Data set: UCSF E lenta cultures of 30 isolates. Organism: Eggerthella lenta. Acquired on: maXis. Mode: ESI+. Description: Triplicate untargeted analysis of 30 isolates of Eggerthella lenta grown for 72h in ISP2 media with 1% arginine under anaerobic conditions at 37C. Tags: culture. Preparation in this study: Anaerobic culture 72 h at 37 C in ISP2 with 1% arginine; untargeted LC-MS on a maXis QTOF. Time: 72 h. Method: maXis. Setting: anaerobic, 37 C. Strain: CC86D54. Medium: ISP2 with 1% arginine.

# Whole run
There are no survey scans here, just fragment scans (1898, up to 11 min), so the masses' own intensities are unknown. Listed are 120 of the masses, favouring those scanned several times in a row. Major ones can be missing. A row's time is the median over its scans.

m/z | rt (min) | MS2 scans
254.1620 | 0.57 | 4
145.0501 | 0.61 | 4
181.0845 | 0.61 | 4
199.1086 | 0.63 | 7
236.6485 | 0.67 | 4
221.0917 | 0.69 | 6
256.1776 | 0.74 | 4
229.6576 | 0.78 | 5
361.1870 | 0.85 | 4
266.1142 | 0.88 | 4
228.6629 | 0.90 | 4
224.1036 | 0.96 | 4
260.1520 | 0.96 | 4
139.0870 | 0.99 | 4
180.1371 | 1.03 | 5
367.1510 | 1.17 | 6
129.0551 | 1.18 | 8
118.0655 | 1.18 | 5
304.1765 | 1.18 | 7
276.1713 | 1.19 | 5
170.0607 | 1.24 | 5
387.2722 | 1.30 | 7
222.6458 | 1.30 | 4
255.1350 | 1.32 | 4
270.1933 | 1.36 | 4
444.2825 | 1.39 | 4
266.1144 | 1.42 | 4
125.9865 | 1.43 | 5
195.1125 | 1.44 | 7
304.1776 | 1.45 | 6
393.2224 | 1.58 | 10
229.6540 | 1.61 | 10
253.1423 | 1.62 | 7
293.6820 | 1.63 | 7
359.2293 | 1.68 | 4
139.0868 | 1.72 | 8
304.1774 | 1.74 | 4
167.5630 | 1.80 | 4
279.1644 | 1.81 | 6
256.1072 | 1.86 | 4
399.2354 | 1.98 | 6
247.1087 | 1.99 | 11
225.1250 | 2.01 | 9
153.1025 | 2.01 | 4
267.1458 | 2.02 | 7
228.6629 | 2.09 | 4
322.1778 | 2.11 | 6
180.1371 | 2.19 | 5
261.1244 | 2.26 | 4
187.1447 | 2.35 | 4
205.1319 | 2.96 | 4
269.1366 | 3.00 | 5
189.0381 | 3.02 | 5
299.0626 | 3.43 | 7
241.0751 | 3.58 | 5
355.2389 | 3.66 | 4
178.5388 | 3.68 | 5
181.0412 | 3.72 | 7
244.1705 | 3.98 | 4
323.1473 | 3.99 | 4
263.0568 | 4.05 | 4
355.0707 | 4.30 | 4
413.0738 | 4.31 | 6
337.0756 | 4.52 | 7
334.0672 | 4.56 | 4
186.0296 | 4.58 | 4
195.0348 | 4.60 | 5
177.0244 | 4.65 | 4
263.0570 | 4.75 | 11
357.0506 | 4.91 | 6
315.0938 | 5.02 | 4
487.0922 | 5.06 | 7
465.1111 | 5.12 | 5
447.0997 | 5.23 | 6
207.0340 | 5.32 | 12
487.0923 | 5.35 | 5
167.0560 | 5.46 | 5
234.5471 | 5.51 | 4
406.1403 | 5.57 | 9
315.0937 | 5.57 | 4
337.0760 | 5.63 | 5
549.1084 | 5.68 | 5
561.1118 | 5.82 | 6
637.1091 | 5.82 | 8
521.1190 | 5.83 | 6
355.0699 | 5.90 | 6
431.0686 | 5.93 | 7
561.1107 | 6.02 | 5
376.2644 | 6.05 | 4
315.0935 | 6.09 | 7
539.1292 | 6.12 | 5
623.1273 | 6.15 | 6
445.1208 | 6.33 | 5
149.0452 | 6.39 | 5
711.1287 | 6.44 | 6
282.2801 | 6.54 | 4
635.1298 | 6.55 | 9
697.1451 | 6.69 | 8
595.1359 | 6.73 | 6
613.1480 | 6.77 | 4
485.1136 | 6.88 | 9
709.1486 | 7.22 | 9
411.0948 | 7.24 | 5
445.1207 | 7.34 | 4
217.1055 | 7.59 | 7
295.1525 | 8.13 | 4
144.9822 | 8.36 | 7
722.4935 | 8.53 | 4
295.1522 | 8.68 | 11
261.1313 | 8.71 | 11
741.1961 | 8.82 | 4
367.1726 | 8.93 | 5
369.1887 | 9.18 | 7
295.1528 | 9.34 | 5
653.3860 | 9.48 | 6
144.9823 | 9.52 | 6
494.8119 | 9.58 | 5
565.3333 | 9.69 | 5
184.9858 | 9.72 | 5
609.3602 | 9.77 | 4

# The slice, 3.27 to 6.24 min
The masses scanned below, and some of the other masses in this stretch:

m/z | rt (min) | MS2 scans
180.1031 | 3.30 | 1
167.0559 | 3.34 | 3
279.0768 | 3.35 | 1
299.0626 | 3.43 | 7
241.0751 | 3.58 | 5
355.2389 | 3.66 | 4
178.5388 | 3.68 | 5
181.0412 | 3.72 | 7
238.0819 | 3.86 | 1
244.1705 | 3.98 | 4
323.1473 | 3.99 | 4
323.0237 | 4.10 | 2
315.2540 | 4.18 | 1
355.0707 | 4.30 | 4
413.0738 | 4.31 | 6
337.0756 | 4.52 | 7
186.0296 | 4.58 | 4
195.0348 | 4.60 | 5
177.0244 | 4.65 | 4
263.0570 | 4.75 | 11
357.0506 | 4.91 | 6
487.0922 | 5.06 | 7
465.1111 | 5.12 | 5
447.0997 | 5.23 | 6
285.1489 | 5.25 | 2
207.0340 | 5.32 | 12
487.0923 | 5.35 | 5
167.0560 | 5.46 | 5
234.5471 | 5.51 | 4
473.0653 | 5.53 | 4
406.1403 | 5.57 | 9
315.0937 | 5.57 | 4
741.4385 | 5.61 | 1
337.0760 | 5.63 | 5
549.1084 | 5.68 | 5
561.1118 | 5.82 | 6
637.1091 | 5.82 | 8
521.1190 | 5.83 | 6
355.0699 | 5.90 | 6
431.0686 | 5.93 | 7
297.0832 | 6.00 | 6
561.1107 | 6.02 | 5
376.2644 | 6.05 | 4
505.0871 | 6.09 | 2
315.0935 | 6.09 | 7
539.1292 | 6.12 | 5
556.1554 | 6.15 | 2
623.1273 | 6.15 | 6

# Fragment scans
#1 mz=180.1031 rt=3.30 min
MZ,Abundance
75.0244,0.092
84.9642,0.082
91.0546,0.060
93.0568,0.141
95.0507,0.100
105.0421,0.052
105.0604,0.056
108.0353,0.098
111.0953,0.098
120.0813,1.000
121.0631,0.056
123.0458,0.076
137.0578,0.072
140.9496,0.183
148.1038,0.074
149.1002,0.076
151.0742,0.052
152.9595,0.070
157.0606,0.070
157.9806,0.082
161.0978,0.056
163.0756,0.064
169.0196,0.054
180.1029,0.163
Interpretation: C10H14NO2+; most likely C10H13NO2 as [M+H]+. No structure assigned.
Annotated peaks: m/z 180.1029 precursor | m/z 163.0756 C10H11O2+ loss of NH3 | m/z 120.0813 C8H10N+ loss of C2H4O2 | m/z 93.0568 C6H7N+• | m/z 91.0546 C7H7+ loss of C3H7NO2
Possible structures for C10H13NO2 [M+H]+ (probability): Methyl l-phenylalaninate, COC(=O)C(N)Cc1ccccc1 0.25 | none of these 0.75

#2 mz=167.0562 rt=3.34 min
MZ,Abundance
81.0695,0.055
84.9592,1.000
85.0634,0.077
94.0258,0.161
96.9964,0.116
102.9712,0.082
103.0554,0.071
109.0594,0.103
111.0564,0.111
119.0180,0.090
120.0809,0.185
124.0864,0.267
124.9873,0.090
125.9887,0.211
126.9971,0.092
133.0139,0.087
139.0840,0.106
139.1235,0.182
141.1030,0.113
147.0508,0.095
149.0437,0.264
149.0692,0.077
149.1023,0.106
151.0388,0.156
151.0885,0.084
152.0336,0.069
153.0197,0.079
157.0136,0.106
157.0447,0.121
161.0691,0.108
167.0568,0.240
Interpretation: By mass alone: 111.0564 C5H7N2O+. Formula: undetermined. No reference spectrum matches.

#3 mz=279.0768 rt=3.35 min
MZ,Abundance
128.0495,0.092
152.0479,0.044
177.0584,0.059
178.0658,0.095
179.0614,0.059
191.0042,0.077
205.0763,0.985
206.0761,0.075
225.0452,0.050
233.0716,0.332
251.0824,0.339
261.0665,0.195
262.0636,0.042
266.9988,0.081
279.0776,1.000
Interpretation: C16H11N2O3+; most likely C16H10N2O3 as [M+H]+. No structure assigned.
Annotated peaks: m/z 279.0776 precursor | m/z 261.0665 C16H9N2O2+ loss of H2O | m/z 251.0824 C15H11N2O2+ loss of CO | m/z 233.0716 C15H9N2O+ loss of CH2O2 | m/z 205.0763 C14H9N2+ loss of C2H2O3 | m/z 179.0614 C12H7N2+ | m/z 178.0658 C13H8N+ | m/z 128.0495 C9H6N+
Possible structures for C16H10N2O3 [M+H]+ (probability): 1-(furan-3-yl)-9H-pyrido[3,4-b]indole-3-carboxylic acid, O=C(O)c1cc2c([nH]c3ccccc32)c(-c2ccoc2)n1 0.16 | Dehydroxymethylflazine, O=C(O)c1cc2c([nH]c3ccccc32)c(-c2ccco2)n1 0.15 | none of these 0.69

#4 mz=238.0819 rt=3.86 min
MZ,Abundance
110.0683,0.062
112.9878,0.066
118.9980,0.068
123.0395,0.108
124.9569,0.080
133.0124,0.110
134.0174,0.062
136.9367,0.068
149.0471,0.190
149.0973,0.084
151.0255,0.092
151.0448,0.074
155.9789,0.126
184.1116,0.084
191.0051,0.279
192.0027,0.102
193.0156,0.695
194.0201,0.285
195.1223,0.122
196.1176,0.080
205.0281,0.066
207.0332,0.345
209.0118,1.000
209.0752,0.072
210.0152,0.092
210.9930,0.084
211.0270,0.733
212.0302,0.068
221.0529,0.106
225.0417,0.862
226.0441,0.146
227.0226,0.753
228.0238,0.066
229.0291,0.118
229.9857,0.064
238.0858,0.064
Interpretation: Likely calcium adduct ion: CaC10H18N2S+.

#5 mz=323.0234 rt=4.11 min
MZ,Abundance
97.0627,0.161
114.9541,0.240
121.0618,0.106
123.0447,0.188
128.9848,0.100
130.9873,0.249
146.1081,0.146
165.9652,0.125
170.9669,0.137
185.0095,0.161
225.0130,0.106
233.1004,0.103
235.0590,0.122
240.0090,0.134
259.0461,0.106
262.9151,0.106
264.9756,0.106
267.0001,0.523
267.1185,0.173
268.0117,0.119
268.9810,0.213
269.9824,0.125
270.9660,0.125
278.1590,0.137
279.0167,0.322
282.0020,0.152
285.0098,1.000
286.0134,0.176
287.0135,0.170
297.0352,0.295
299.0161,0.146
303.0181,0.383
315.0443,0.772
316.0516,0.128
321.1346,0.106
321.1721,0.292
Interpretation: Losses from the precursor: HF to 303.0181. By mass alone: 123.0447 C7H7O2+. Formula: undetermined. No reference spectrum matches.

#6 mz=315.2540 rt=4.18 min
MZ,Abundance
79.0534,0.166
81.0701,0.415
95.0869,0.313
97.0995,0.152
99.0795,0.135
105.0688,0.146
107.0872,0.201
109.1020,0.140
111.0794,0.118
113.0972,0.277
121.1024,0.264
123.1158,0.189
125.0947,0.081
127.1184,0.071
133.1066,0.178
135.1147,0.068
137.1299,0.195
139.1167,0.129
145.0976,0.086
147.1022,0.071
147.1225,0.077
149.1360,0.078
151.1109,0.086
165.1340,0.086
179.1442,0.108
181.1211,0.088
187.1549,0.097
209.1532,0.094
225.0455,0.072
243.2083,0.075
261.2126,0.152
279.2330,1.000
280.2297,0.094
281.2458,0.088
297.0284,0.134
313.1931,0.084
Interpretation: Composition C18H35O4+; not identified further.
Annotated peaks: m/z 279.2330 C18H31O2+ loss of 2 H2O | m/z 147.1022 C7H15O3+ | m/z 121.1024 C9H13+ | m/z 113.0972 C7H13O+ | m/z 109.1020 C8H13+ | m/z 81.0701 C6H9+ | m/z 79.0534 C6H7+

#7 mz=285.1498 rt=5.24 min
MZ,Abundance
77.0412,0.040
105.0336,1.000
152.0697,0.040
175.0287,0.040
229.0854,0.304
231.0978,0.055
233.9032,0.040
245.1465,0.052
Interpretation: C18H21O3+; most likely C18H20O3 as [M+H]+. No structure assigned.
Annotated peaks: m/z 229.0854 C14H13O3+ loss of C4H8 | m/z 105.0336 C7H5O+
Possible structures for C18H20O3 [M+H]+ (probability): (2-tert-butyl-4-methoxyphenyl) benzoate, COc1ccc(OC(=O)c2ccccc2)c(C(C)(C)C)c1 0.25 | none of these 0.75

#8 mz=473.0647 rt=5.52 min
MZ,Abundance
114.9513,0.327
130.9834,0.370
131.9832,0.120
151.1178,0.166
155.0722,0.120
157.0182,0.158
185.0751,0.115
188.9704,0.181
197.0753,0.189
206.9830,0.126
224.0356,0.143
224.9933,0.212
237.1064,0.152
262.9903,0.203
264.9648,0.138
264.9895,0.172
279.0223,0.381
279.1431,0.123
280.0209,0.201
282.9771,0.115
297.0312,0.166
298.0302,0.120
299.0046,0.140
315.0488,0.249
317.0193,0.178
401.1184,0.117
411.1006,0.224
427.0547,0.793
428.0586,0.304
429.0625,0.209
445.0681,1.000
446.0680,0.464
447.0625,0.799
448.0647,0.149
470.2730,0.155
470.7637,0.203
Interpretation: Losses from the precursor: CO to 445.0681, C6H8O6 to 297.0312. Formula: undetermined. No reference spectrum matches.

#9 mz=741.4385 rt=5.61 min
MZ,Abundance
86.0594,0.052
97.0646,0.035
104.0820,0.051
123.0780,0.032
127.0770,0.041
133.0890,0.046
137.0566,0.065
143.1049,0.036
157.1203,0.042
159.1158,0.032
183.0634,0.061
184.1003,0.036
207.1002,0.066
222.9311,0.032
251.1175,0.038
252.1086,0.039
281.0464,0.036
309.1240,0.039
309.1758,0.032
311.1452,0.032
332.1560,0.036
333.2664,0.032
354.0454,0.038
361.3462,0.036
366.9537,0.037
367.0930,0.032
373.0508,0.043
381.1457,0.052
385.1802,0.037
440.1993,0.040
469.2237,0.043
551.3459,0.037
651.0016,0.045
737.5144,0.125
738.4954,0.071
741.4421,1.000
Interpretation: By mass alone: 104.0820 C3H10N3O+, 86.0594 C4H8NO+. Formula: undetermined. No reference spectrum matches.

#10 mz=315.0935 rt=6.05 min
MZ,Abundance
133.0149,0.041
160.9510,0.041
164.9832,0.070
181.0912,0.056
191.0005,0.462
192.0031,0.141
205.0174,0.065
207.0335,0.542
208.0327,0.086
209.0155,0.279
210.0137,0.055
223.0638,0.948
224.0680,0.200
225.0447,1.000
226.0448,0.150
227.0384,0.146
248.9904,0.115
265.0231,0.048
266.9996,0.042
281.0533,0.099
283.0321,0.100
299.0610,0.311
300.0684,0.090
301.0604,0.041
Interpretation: Reads as siloxane background ion.

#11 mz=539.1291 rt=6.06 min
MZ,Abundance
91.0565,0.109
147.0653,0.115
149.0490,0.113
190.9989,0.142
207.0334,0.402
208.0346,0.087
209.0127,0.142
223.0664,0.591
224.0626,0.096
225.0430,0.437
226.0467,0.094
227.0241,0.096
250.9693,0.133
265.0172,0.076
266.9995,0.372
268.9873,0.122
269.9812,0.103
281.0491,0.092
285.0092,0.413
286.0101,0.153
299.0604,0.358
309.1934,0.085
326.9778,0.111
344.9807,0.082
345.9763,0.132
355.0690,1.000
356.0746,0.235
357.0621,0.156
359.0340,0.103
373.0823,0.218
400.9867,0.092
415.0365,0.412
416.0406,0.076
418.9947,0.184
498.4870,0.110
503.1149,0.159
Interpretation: Reads as siloxane background ion.

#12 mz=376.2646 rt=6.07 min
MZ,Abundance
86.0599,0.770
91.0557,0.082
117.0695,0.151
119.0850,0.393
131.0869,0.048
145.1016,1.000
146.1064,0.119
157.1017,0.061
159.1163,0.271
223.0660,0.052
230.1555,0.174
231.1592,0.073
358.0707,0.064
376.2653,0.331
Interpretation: Tentative composition C26H34NO+.
Annotated peaks: m/z 376.2653 precursor | m/z 230.1555 C15H20NO+ | m/z 159.1163 C12H15+ | m/z 157.1017 C12H13+ | m/z 145.1016 C11H13+ | m/z 119.0850 C9H11+ | m/z 117.0695 C9H9+ | m/z 86.0599 C4H8NO+

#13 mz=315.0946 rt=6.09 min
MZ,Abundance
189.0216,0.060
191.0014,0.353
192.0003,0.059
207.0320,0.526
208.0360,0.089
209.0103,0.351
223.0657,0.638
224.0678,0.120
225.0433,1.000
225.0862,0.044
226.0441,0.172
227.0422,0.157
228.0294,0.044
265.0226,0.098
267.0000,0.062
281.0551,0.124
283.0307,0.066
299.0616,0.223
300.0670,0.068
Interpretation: Reads as siloxane background ion.

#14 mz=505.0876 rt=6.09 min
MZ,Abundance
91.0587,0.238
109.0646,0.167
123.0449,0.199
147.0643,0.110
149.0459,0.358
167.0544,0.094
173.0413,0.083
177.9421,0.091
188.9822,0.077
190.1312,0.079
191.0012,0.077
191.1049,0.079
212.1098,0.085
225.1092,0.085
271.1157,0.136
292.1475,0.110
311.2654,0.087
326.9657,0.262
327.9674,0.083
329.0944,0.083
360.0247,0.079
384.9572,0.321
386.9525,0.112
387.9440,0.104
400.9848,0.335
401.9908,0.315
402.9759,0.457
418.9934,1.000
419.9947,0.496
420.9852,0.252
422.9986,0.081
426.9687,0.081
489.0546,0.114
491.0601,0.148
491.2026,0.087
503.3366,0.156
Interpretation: By mass alone: 123.0449 C7H7O2+. Formula: undetermined. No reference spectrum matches.

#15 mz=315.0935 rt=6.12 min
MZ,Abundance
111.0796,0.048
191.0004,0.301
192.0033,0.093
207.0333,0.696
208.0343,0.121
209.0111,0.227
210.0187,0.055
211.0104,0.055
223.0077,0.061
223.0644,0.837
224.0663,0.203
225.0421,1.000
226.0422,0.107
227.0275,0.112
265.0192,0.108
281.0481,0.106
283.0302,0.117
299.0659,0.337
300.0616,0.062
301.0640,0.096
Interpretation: Reads as siloxane background ion.

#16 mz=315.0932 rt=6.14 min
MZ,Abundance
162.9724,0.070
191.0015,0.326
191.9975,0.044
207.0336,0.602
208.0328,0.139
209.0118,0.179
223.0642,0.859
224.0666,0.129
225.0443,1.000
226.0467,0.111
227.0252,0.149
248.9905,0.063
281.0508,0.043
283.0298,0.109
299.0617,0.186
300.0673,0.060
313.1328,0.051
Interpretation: Reads as siloxane background ion.

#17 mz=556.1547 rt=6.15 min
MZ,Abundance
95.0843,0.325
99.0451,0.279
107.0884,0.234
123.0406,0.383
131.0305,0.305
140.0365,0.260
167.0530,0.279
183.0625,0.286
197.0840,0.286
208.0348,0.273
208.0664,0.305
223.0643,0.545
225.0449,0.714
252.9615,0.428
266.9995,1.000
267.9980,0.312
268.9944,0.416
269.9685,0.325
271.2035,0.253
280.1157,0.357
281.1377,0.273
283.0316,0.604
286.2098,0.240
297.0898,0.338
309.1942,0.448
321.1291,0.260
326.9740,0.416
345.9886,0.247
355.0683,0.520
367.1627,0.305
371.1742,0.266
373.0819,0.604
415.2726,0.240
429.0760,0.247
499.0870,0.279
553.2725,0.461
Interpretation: Reads as siloxane background ion. This scan alone may not settle the call.

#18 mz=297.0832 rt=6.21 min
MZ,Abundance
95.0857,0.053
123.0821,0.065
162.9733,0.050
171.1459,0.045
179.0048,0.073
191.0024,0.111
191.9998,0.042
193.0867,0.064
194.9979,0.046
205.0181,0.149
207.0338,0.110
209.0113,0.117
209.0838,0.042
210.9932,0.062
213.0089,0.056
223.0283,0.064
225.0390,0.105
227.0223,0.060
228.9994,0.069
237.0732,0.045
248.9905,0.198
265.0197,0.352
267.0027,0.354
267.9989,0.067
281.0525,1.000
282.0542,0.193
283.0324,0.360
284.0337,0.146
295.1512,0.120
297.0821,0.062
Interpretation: Tentative composition C12H13F3N2NaO2+. This scan alone may not settle the call. Some main peaks are unassigned, so the spectrum may be mixed.

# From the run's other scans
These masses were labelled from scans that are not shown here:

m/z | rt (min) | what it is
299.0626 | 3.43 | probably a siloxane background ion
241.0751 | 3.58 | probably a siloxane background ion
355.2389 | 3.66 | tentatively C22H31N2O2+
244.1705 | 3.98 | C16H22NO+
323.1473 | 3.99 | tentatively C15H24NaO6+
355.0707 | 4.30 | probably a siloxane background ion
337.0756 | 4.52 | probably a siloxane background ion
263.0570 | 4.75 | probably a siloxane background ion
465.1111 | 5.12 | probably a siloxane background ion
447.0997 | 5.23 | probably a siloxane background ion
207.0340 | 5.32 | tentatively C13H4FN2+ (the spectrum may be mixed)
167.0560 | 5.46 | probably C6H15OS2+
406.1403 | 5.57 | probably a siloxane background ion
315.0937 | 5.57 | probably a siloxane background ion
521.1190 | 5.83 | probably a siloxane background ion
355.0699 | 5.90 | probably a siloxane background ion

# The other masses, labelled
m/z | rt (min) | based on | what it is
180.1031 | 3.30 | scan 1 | probably C10H13NO2 [M+H]+
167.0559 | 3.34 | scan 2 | no label
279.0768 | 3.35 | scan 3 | probably C16H10N2O3 [M+H]+
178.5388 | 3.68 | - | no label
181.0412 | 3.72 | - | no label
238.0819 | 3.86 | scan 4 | probably a calcium adduct ion
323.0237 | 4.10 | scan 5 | no label
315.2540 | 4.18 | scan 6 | C18H35O4+
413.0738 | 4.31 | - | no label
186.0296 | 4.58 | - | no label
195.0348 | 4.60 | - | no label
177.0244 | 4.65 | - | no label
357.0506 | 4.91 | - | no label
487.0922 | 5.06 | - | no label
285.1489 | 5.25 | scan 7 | probably C18H20O3 [M+H]+
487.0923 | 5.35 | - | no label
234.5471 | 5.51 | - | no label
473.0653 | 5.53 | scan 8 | no label
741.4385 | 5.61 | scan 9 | no label
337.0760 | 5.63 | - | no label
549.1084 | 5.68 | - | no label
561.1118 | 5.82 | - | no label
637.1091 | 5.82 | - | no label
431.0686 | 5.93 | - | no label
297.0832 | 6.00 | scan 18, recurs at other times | tentatively C12H13F3N2NaO2+ (the spectrum may be mixed) (perhaps background, or a peak's tail)
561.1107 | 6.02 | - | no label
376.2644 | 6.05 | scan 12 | tentatively C26H34NO+
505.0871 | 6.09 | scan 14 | no label
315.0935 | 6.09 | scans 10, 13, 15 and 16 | probably a siloxane background ion
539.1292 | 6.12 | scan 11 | probably a siloxane background ion
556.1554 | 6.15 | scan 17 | probably a siloxane background ion
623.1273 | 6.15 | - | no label